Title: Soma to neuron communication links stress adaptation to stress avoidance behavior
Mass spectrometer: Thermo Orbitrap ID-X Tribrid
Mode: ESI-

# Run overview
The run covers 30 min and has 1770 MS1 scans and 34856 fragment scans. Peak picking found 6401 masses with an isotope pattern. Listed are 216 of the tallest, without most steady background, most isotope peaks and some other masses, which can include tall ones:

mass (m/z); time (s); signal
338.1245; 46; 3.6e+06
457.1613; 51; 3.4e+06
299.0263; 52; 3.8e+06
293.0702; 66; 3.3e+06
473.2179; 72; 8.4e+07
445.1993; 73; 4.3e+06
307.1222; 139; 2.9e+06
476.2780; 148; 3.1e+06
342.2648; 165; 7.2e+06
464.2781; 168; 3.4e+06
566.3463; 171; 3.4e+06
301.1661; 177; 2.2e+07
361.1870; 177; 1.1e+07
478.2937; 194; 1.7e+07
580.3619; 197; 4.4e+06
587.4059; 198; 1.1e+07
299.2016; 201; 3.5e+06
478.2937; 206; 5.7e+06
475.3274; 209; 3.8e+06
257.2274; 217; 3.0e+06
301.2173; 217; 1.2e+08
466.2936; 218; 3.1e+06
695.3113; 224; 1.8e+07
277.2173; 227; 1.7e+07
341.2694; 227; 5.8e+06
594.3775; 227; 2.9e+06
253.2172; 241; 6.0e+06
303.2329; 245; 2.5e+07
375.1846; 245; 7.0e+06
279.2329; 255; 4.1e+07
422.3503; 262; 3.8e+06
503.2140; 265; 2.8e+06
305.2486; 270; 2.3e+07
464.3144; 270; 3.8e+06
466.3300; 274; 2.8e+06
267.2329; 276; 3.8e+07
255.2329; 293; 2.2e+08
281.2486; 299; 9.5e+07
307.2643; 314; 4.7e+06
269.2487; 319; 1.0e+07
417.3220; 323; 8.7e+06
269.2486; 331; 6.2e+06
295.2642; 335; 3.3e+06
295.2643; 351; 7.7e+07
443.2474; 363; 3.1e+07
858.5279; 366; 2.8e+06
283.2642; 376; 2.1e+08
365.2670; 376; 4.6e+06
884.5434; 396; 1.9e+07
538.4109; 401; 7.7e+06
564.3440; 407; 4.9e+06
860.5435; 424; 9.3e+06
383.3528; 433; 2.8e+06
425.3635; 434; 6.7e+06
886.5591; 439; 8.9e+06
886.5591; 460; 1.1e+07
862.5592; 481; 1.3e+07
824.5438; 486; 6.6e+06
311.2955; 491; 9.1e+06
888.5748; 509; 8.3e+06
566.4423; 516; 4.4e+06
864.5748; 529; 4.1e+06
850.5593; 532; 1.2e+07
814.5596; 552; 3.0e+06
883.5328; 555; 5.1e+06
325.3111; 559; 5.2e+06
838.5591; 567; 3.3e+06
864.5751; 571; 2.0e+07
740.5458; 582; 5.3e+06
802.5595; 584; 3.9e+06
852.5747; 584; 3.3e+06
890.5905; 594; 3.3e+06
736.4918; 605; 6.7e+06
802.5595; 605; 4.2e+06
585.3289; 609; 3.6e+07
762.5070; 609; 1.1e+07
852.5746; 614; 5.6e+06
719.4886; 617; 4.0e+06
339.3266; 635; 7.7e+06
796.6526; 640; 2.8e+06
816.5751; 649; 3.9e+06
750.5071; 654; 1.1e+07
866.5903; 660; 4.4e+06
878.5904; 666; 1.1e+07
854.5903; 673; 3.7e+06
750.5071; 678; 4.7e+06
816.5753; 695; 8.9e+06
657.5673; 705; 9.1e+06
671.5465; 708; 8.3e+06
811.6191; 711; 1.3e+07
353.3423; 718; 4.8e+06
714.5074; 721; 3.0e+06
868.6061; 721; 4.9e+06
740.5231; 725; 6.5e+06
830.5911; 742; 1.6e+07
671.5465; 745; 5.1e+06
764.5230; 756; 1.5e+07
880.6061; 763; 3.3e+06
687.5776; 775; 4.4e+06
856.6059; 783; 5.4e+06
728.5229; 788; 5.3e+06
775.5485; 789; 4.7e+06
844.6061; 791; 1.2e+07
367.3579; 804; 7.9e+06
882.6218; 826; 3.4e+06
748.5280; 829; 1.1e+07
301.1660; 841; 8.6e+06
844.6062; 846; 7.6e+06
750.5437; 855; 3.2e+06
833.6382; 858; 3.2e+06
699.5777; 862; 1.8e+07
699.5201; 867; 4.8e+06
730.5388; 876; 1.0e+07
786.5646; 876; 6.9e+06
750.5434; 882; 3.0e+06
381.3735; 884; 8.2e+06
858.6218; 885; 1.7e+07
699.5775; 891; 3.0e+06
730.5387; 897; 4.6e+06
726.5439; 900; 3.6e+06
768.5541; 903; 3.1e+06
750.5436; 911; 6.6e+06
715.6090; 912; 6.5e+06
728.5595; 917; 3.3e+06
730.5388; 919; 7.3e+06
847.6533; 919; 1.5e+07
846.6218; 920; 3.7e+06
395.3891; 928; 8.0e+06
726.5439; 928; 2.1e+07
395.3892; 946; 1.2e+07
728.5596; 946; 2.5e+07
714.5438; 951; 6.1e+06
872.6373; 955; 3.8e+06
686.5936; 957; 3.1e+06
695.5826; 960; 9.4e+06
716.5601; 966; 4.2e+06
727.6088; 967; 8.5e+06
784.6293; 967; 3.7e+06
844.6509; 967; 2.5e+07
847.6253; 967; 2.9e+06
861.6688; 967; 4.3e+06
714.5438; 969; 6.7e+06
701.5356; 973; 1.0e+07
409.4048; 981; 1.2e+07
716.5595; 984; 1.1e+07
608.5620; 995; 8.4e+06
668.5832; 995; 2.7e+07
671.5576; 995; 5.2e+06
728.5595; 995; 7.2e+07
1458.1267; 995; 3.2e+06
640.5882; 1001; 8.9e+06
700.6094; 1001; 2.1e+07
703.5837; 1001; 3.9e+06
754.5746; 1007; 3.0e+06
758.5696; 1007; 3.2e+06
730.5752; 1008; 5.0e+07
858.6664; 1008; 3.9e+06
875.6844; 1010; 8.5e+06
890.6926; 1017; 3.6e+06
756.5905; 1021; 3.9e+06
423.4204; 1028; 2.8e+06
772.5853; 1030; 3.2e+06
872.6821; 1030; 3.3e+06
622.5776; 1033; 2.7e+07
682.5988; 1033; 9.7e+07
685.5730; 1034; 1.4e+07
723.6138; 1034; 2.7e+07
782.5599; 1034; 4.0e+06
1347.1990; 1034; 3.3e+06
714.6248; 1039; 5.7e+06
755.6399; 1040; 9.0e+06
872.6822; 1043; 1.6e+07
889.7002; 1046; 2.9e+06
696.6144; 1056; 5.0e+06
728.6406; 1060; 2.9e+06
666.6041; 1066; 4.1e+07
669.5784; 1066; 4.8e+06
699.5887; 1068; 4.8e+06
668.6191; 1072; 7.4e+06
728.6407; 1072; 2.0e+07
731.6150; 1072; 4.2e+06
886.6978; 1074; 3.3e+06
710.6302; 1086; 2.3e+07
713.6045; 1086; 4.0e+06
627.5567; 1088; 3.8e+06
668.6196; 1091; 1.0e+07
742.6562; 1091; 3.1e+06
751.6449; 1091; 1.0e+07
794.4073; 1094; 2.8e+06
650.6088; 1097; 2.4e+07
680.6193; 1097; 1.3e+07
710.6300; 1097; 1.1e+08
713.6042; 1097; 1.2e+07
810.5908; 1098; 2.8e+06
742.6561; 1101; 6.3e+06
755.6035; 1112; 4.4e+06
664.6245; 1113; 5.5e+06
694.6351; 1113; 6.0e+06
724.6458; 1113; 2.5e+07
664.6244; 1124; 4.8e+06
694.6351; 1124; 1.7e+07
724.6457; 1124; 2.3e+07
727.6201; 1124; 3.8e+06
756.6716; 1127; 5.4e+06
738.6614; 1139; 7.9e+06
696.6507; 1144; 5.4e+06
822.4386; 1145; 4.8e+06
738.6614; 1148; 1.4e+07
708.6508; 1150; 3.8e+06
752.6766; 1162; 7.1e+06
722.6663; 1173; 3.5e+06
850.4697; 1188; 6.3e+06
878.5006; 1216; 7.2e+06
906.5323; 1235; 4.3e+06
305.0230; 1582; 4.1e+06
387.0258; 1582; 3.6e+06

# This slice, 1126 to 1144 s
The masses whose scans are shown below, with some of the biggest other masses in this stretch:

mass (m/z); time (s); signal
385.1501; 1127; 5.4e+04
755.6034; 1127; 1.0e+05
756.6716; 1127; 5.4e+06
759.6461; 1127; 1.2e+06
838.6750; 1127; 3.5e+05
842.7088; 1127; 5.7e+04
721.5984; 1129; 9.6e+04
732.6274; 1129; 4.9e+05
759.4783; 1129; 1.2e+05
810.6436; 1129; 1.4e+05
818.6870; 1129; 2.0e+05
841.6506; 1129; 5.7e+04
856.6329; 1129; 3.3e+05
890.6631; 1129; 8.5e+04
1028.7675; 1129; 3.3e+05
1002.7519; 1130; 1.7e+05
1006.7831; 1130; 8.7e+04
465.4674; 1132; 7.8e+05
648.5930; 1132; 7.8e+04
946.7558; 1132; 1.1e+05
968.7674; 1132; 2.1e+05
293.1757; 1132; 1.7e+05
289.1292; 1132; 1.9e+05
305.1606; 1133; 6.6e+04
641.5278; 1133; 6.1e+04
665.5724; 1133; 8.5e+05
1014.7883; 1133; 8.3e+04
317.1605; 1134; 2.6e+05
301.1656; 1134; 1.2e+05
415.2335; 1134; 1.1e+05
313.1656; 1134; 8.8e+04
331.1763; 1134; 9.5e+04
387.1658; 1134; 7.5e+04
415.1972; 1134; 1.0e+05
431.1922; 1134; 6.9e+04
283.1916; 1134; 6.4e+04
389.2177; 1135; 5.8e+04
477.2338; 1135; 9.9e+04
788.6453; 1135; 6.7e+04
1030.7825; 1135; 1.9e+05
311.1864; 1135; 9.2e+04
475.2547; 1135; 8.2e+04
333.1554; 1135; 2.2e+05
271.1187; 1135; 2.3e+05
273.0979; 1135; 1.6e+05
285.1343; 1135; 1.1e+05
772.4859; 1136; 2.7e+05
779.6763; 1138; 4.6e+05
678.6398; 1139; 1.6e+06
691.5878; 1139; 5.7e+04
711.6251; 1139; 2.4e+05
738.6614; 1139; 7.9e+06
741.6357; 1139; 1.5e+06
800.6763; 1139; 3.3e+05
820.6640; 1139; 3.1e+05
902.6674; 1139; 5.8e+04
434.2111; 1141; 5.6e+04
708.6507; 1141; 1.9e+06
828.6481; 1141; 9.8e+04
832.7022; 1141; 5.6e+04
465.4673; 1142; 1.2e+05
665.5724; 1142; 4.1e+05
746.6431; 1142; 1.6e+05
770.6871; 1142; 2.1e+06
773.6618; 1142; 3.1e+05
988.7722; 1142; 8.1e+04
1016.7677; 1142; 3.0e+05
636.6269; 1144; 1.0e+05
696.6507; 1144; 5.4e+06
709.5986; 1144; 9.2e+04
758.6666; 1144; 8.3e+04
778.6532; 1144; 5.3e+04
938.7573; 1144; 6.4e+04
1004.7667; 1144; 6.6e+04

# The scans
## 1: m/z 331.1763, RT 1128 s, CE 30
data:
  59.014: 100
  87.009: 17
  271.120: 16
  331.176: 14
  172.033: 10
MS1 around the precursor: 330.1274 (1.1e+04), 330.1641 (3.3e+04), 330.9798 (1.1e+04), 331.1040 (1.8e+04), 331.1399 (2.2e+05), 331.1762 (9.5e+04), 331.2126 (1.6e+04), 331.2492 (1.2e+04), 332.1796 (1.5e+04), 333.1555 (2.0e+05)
The ion is C16H27O7-. Confidence 0.98.
Fragment ions: 59.014 C2H3O2-; 87.009 C3H3O3-; 271.120 C13H19O6- (loss of C3H8O); 331.176 precursor

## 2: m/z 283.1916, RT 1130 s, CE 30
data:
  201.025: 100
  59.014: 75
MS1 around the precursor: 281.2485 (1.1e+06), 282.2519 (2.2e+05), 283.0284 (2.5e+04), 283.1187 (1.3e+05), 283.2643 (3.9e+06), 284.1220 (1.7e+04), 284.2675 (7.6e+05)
Best ion formula, uncertain: C16H27O4-. The spectrum may be mixed.

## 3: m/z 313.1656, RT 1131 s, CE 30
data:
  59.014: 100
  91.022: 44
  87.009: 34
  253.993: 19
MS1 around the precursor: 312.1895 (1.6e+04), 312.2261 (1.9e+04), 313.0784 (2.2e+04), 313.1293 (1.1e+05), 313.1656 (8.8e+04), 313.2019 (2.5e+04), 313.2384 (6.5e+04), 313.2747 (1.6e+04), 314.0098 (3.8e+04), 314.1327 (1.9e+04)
Best ion formula, uncertain: C16H25O6-. This scan alone may not settle the call. Confidence 0.83. The spectrum may be mixed.
Fragment ions: 59.014 C2H3O2-; 87.009 C3H3O3-

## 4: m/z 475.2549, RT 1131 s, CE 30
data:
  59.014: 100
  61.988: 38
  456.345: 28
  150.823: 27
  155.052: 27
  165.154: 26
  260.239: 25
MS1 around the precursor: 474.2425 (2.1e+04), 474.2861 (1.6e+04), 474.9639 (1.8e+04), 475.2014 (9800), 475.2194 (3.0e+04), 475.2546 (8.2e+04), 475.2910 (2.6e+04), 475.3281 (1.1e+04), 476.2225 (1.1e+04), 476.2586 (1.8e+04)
Best ion formula, uncertain: C23H39O10-. This scan alone may not settle the call. Much of the strong signal is not assigned to this ion. The spectrum may be mixed.

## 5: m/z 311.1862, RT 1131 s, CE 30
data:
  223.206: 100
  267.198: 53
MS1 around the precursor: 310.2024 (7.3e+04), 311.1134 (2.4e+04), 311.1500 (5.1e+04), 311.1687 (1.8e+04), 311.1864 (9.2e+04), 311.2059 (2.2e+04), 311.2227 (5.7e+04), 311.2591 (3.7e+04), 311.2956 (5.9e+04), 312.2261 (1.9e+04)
Ion C17H27O5-, likely [M-H]- of C17H28O5; structure open. Confidence 0.91.
Fragment ions: 223.206 C15H27O- (loss of C2O4)
Structure candidates for C17H28O5 [M-H]-, most likely first: COC(C)(C)CCCC(C)CC=C(C(=O)O)C(C)=CC(=O)O (0.13); 11-(2-hydroxy-3,4-dimethyl-5-oxofuran-2-yl)undecanoic acid, CC1=C(C)C(O)(CCCCCCCCCCC(=O)O)OC1=O (0.05); not listed (0.82)

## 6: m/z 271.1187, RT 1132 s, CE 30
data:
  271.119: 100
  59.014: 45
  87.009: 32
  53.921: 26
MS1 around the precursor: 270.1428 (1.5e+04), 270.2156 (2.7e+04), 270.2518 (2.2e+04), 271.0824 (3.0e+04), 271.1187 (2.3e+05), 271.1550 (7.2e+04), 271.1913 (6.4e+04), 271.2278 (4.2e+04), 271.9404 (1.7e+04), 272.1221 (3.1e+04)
Best ion formula, uncertain: C13H19O6-. Confidence 0.85.
Fragment ions: 59.014 C2H3O2-; 87.009 C3H3O3-; 271.119 precursor

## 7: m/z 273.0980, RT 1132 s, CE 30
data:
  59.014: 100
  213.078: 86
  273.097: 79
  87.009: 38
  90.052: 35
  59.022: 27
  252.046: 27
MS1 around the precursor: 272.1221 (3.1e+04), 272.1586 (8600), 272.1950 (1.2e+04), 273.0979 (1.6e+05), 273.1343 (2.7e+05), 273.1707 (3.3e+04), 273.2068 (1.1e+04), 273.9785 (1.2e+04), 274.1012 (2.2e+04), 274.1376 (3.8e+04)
The ion is C12H17O7-. Confidence 0.99.
Fragment ions: 59.014 C2H3O2-; 87.009 C3H3O3-; 213.078 C10H13O5- (loss of C2H4O2); 273.097 precursor

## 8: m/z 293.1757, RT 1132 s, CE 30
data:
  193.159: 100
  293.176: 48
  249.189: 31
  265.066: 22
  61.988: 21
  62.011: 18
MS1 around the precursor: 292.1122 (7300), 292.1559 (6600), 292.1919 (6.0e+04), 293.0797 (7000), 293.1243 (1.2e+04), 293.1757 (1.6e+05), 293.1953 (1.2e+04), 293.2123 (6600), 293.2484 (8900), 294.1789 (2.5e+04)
The ion is C17H25O4-. Confidence 0.97.
Fragment ions: 193.159 C13H21O-; 293.176 precursor

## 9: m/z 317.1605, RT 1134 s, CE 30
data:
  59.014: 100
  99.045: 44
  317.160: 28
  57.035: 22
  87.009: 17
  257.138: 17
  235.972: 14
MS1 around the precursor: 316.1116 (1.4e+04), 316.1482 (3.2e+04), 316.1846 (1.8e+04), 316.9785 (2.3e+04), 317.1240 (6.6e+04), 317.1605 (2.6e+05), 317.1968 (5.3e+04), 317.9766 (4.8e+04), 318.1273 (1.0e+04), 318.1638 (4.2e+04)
The ion is C15H25O7-. Confidence 0.92.
Fragment ions: 57.035 C3H5O-; 59.014 C2H3O2-; 87.009 C3H3O3-; 99.045 C5H7O2-; 317.160 precursor

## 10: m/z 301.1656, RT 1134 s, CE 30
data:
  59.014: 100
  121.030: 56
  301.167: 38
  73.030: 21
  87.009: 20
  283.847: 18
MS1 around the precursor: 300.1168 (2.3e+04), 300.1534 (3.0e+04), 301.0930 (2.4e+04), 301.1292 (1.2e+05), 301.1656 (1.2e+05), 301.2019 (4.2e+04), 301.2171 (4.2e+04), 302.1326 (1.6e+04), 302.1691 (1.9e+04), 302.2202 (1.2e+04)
The ion is C15H25O6-. Confidence 0.99.
Fragment ions: 59.014 C2H3O2-; 73.030 C3H5O2-; 87.009 C3H3O3-; 121.030 C7H5O2-; 301.167 precursor

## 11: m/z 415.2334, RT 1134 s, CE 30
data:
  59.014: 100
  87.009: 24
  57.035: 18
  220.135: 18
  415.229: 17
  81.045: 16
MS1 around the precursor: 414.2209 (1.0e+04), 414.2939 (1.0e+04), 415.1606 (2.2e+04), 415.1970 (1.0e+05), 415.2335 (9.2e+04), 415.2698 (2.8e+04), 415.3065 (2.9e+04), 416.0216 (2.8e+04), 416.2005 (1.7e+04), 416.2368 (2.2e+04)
The ion is C21H35O8-. Confidence 0.95.
Fragment ions: 57.035 C3H5O-; 59.014 C2H3O2-; 87.009 C3H3O3-; 415.229 precursor

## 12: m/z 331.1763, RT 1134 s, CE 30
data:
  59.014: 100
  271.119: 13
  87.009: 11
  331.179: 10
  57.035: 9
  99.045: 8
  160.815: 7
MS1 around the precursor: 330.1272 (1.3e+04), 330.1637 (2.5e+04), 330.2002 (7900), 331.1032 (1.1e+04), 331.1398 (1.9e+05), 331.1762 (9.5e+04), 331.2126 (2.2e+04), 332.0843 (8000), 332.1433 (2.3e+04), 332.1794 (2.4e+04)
The ion is C16H27O7-. Confidence 0.98.
Fragment ions: 57.035 C3H5O-; 59.014 C2H3O2-; 87.009 C3H3O3-; 99.045 C5H7O2-; 271.119 C13H19O6- (loss of C3H8O); 331.179 precursor

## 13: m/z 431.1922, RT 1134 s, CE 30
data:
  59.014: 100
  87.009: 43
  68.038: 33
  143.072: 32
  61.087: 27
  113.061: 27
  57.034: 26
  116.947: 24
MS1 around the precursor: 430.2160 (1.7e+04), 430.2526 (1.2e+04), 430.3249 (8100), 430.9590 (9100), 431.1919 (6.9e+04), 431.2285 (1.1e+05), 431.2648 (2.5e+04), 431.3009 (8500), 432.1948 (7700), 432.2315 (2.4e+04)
The ion is C20H31O10-. Confidence 0.95.
Fragment ions: 57.034 C3H5O-; 59.014 C2H3O2-; 87.009 C3H3O3-; 113.061 C6H9O2-; 143.072 C7H11O3-

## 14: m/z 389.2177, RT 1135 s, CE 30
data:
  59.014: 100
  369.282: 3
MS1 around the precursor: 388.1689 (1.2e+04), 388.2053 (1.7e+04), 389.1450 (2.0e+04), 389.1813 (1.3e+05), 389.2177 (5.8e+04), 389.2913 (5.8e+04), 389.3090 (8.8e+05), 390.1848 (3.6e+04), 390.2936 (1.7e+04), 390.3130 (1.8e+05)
The ion is C19H33O8-. Confidence 0.95.
Fragment ions: 59.014 C2H3O2-

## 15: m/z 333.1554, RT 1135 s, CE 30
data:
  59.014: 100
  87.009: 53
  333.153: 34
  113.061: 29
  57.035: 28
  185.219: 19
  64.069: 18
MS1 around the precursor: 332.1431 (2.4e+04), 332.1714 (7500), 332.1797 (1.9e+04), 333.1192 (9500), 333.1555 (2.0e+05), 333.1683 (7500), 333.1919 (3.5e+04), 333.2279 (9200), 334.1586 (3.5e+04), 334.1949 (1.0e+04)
The ion is C15H25O8-. Confidence 0.98.
Fragment ions: 57.035 C3H5O-; 59.014 C2H3O2-; 87.009 C3H3O3-; 113.061 C6H9O2-; 333.153 precursor

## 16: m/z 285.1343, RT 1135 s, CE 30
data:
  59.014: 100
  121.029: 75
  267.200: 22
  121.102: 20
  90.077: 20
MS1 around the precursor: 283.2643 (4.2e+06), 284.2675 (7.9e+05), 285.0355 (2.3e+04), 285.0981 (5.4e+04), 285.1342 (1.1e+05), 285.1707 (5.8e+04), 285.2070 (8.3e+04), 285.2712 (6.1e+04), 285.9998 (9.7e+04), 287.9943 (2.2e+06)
The ion is C14H21O6-. Confidence 0.97.
Fragment ions: 59.014 C2H3O2-; 121.029 C7H5O2-; 121.102 C9H13-

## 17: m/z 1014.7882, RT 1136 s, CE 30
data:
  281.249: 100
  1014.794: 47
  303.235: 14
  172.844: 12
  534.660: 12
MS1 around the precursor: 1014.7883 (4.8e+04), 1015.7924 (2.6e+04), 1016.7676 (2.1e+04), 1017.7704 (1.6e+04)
Probably PE 56:6, C61H110NO8P, as [M-H]-. Confidence 0.72.
Fragment ions: 281.249 C18H33O2-; 1014.794 precursor

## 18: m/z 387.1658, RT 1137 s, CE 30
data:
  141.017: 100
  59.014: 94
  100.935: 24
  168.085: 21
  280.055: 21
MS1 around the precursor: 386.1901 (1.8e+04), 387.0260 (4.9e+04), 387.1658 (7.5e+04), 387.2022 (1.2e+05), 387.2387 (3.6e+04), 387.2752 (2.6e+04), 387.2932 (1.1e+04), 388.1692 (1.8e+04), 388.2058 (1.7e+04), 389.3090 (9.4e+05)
Best ion formula, uncertain: C18H27O9-. Much of the strong signal is not assigned to this ion. The spectrum may be mixed.

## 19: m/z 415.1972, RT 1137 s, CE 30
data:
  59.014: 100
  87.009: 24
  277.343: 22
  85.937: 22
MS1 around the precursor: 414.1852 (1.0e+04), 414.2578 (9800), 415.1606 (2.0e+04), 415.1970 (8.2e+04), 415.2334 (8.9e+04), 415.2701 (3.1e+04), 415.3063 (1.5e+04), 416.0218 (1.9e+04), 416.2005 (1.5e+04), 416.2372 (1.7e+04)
Best ion formula, uncertain: C20H31O9-. Confidence 0.72. The spectrum may be mixed.
Fragment ions: 59.014 C2H3O2-; 87.009 C3H3O3-

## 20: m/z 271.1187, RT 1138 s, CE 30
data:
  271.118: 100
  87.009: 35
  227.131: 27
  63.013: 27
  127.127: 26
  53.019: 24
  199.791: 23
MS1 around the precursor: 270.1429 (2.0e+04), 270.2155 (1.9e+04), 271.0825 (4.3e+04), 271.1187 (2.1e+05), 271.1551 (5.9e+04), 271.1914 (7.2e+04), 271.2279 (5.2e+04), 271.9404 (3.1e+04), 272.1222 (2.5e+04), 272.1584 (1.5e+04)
The ion is C13H19O6-. This scan alone may not settle the call. The spectrum may be mixed.

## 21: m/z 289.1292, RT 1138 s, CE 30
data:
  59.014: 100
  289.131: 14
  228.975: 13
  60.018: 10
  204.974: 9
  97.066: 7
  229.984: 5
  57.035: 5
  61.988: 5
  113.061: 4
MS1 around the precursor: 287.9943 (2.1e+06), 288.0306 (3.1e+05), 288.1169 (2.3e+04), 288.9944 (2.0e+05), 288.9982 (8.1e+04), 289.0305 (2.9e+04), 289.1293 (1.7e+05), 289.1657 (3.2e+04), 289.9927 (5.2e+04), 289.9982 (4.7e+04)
Best ion formula, uncertain: C13H21O7-. This scan alone may not settle the call. Confidence 0.79. The spectrum may be mixed.
Fragment ions: 57.035 C3H5O-; 59.014 C2H3O2-; 97.066 C6H9O-; 113.061 C6H9O2-; 289.131 precursor

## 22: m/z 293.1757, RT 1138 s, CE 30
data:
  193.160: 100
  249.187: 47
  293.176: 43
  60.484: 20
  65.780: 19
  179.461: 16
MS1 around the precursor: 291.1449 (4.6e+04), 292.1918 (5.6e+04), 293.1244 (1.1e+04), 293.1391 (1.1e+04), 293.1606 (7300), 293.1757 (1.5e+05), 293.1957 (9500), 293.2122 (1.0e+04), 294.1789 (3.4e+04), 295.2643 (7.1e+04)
Ion C17H25O4-, likely [M-H]- of C17H26O4; structure open. This scan alone may not settle the call. Confidence 0.78.
Fragment ions: 193.160 C13H21O-; 249.187 C16H25O2- (loss of CO2); 293.176 precursor

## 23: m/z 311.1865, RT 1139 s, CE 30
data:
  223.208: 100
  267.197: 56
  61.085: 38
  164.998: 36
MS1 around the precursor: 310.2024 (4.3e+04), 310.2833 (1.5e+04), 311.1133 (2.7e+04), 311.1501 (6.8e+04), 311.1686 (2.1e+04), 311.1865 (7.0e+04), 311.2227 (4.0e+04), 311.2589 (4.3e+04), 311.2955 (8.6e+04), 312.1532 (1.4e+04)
Ion C17H27O5-, likely [M-H]- of C17H28O5; structure open. Confidence 0.80. The spectrum may be mixed.
Fragment ions: 223.208 C15H27O- (loss of C2O4); 267.197 C16H27O3- (loss of CO2)
Structure candidates for C17H28O5 [M-H]-, most likely first: COC(C)(C)CCCC(C)CC=C(C(=O)O)C(C)=CC(=O)O (0.35); 5-oxo-2-(1-oxododecan-2-yl)oxolane-2-carboxylic acid, CCCCCCCCCCC(C=O)C1(C(=O)O)CCC(=O)O1 (0.06); not listed (0.59)

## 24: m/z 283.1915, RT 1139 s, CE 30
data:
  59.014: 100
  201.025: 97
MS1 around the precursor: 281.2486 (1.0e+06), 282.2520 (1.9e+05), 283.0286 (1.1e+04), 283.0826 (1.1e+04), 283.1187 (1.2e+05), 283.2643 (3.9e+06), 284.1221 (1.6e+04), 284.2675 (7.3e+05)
Best ion formula, uncertain: C16H27O4-. Confidence 0.62. The spectrum may be mixed.
Fragment ions: 59.014 C2H3O2-

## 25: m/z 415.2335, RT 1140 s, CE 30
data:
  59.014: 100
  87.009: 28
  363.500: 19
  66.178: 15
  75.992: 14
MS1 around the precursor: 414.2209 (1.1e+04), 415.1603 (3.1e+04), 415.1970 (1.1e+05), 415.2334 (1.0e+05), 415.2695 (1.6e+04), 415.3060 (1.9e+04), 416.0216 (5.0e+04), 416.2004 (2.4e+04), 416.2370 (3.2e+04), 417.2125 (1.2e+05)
The ion is C21H35O8-. Confidence 0.90. The spectrum may be mixed.
Fragment ions: 59.014 C2H3O2-; 87.009 C3H3O3-

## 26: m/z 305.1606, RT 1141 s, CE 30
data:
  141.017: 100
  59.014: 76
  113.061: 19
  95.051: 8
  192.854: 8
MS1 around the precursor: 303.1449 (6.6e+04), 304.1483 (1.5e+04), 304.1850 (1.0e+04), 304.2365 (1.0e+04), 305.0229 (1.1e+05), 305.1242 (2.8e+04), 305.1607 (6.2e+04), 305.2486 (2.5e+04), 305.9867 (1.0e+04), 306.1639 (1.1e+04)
The ion is C14H25O7-. Another ion of the same compound would help confirm this. The spectrum may be mixed.

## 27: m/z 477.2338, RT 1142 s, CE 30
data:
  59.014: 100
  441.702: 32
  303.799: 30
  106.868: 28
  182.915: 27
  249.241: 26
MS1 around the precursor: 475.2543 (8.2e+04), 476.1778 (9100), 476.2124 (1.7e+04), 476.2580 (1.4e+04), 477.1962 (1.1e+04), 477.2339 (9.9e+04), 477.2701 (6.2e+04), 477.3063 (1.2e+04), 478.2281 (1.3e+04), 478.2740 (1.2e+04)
Best ion formula, uncertain: C22H37O11-. This scan alone may not settle the call.

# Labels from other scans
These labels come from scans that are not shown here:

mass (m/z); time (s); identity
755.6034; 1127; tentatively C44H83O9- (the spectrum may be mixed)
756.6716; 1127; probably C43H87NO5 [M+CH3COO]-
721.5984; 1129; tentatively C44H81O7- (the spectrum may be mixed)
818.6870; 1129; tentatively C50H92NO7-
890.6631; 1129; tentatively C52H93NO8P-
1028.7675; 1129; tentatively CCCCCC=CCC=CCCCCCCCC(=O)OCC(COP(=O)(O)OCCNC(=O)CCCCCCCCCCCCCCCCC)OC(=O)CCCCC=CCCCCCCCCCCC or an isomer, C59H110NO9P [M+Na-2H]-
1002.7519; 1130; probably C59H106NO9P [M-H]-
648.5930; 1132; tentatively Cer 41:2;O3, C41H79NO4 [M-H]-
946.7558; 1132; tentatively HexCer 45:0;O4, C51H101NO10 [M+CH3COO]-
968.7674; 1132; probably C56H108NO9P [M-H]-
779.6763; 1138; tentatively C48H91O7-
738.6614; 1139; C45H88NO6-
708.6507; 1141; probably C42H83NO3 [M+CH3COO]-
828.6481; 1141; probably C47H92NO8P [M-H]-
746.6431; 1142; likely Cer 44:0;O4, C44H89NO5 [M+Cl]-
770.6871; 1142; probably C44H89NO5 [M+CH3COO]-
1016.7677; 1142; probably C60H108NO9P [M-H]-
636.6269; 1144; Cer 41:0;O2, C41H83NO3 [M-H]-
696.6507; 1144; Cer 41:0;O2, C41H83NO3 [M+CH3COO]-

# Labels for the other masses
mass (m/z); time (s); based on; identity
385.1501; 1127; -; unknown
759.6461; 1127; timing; probably [M+NO3]- of the molecule that gives 756.6716 (C43H87NO5)
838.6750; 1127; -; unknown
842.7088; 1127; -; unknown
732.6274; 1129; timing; probably [M+Cl]- of the molecule that gives 756.6716 (C43H87NO5)
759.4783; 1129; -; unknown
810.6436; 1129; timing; probably [M+CF3COO]- of the molecule that gives 756.6716 (C43H87NO5)
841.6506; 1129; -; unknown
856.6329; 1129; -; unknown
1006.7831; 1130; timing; probably [M-H]- of the molecule that gives 1028.7675 (C59H110NO9P)
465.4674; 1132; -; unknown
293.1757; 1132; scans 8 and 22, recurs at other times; probably C17H26O4 [M-H]- (perhaps background, or a peak's tail)
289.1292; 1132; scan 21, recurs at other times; tentatively C13H21O7- (the spectrum may be mixed) (perhaps background, or a peak's tail)
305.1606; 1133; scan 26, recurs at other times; probably C14H25O7- (the spectrum may be mixed) (perhaps background, or a peak's tail)
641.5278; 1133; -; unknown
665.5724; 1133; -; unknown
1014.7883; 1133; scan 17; likely PE 56:6, C61H110NO8P [M-H]-
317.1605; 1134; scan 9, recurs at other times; C15H25O7- (perhaps background, or a peak's tail)
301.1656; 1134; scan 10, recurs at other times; C15H25O6- (perhaps background, or a peak's tail)
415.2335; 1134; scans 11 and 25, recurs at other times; C21H35O8- (perhaps background, or a peak's tail)
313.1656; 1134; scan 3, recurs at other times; tentatively C16H25O6- (the spectrum may be mixed) (perhaps background, or a peak's tail)
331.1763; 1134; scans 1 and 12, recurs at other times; C16H27O7- (perhaps background, or a peak's tail)
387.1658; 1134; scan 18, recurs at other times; tentatively C18H27O9- (the spectrum may be mixed) (perhaps background, or a peak's tail)
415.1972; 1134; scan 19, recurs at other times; tentatively C20H31O9- (the spectrum may be mixed) (perhaps background, or a peak's tail)
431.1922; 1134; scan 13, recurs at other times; C20H31O10- (perhaps background, or a peak's tail)
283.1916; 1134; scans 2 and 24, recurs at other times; tentatively C16H27O4- (the spectrum may be mixed) (perhaps background, or a peak's tail)
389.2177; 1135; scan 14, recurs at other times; C19H33O8- (perhaps background, or a peak's tail)
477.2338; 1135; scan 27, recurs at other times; tentatively C22H37O11- (perhaps background, or a peak's tail)
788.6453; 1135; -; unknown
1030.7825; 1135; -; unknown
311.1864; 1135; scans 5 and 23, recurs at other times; probably C17H28O5 [M-H]- (perhaps background, or a peak's tail)
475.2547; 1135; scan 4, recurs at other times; tentatively C23H39O10- (the spectrum may be mixed) (perhaps background, or a peak's tail)
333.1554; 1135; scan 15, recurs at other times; C15H25O8- (perhaps background, or a peak's tail)
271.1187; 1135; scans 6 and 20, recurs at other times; tentatively C13H19O6- (perhaps background, or a peak's tail)
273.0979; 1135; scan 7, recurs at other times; C12H17O7- (perhaps background, or a peak's tail)
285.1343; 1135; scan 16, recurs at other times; C14H21O6- (perhaps background, or a peak's tail)
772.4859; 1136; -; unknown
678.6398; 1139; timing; probably [M-H]- of the molecule that gives 738.6614 (C43H85NO4)
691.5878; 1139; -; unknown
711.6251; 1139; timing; probably [M+NO3]- of the molecule that gives 708.6507 (C42H83NO3)
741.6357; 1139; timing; probably [M+NO3]- of the molecule that gives 738.6614 (C43H85NO4)
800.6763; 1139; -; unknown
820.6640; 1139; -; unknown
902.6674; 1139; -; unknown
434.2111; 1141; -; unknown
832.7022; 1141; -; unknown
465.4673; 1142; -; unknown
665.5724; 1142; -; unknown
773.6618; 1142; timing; probably [M+NO3]- of the molecule that gives 746.6431 (likely Cer 44:0;O4)
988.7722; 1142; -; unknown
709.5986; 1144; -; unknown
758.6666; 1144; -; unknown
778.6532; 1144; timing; probably [M-H+HCOONa]- of the molecule that gives 746.6431 (likely Cer 44:0;O4)
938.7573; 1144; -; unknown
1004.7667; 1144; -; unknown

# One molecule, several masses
- At 1127 s, 4 masses probably come from one molecule, C43H87NO5: 756.6716 [M+CH3COO]-, 732.6274 [M+Cl]-, 759.6461 [M+NO3]- and 810.6436 [M+CF3COO]-.
- At 1129 s, 2 masses probably come from one molecule, tentatively CCCCCC=CCC=CCCCCCCCC(=O)OCC(COP(=O)(O)OCCNC(=O)CCCCCCCCCCCCCCCCC)OC(=O)CCCCC=CCCCCCCCCCCC or an isomer (C59H110NO9P): 1028.7675 [M+Na-2H]- and 1006.7831 [M-H]-.
- At 1139 s, 3 masses probably come from one molecule, C43H85NO4: 738.6614 [M+CH3COO]-, 678.6398 [M-H]- and 741.6357 [M+NO3]-.
- At 1141 s, 2 masses probably come from one molecule, C42H83NO3: 708.6507 [M+CH3COO]- and 711.6251 [M+NO3]-.
- At 1142 s, 3 masses probably come from one molecule, likely Cer 44:0;O4 (C44H89NO5): 746.6431 [M+Cl]-, 773.6618 [M+NO3]- and 778.6532 [M-H+HCOONa]-.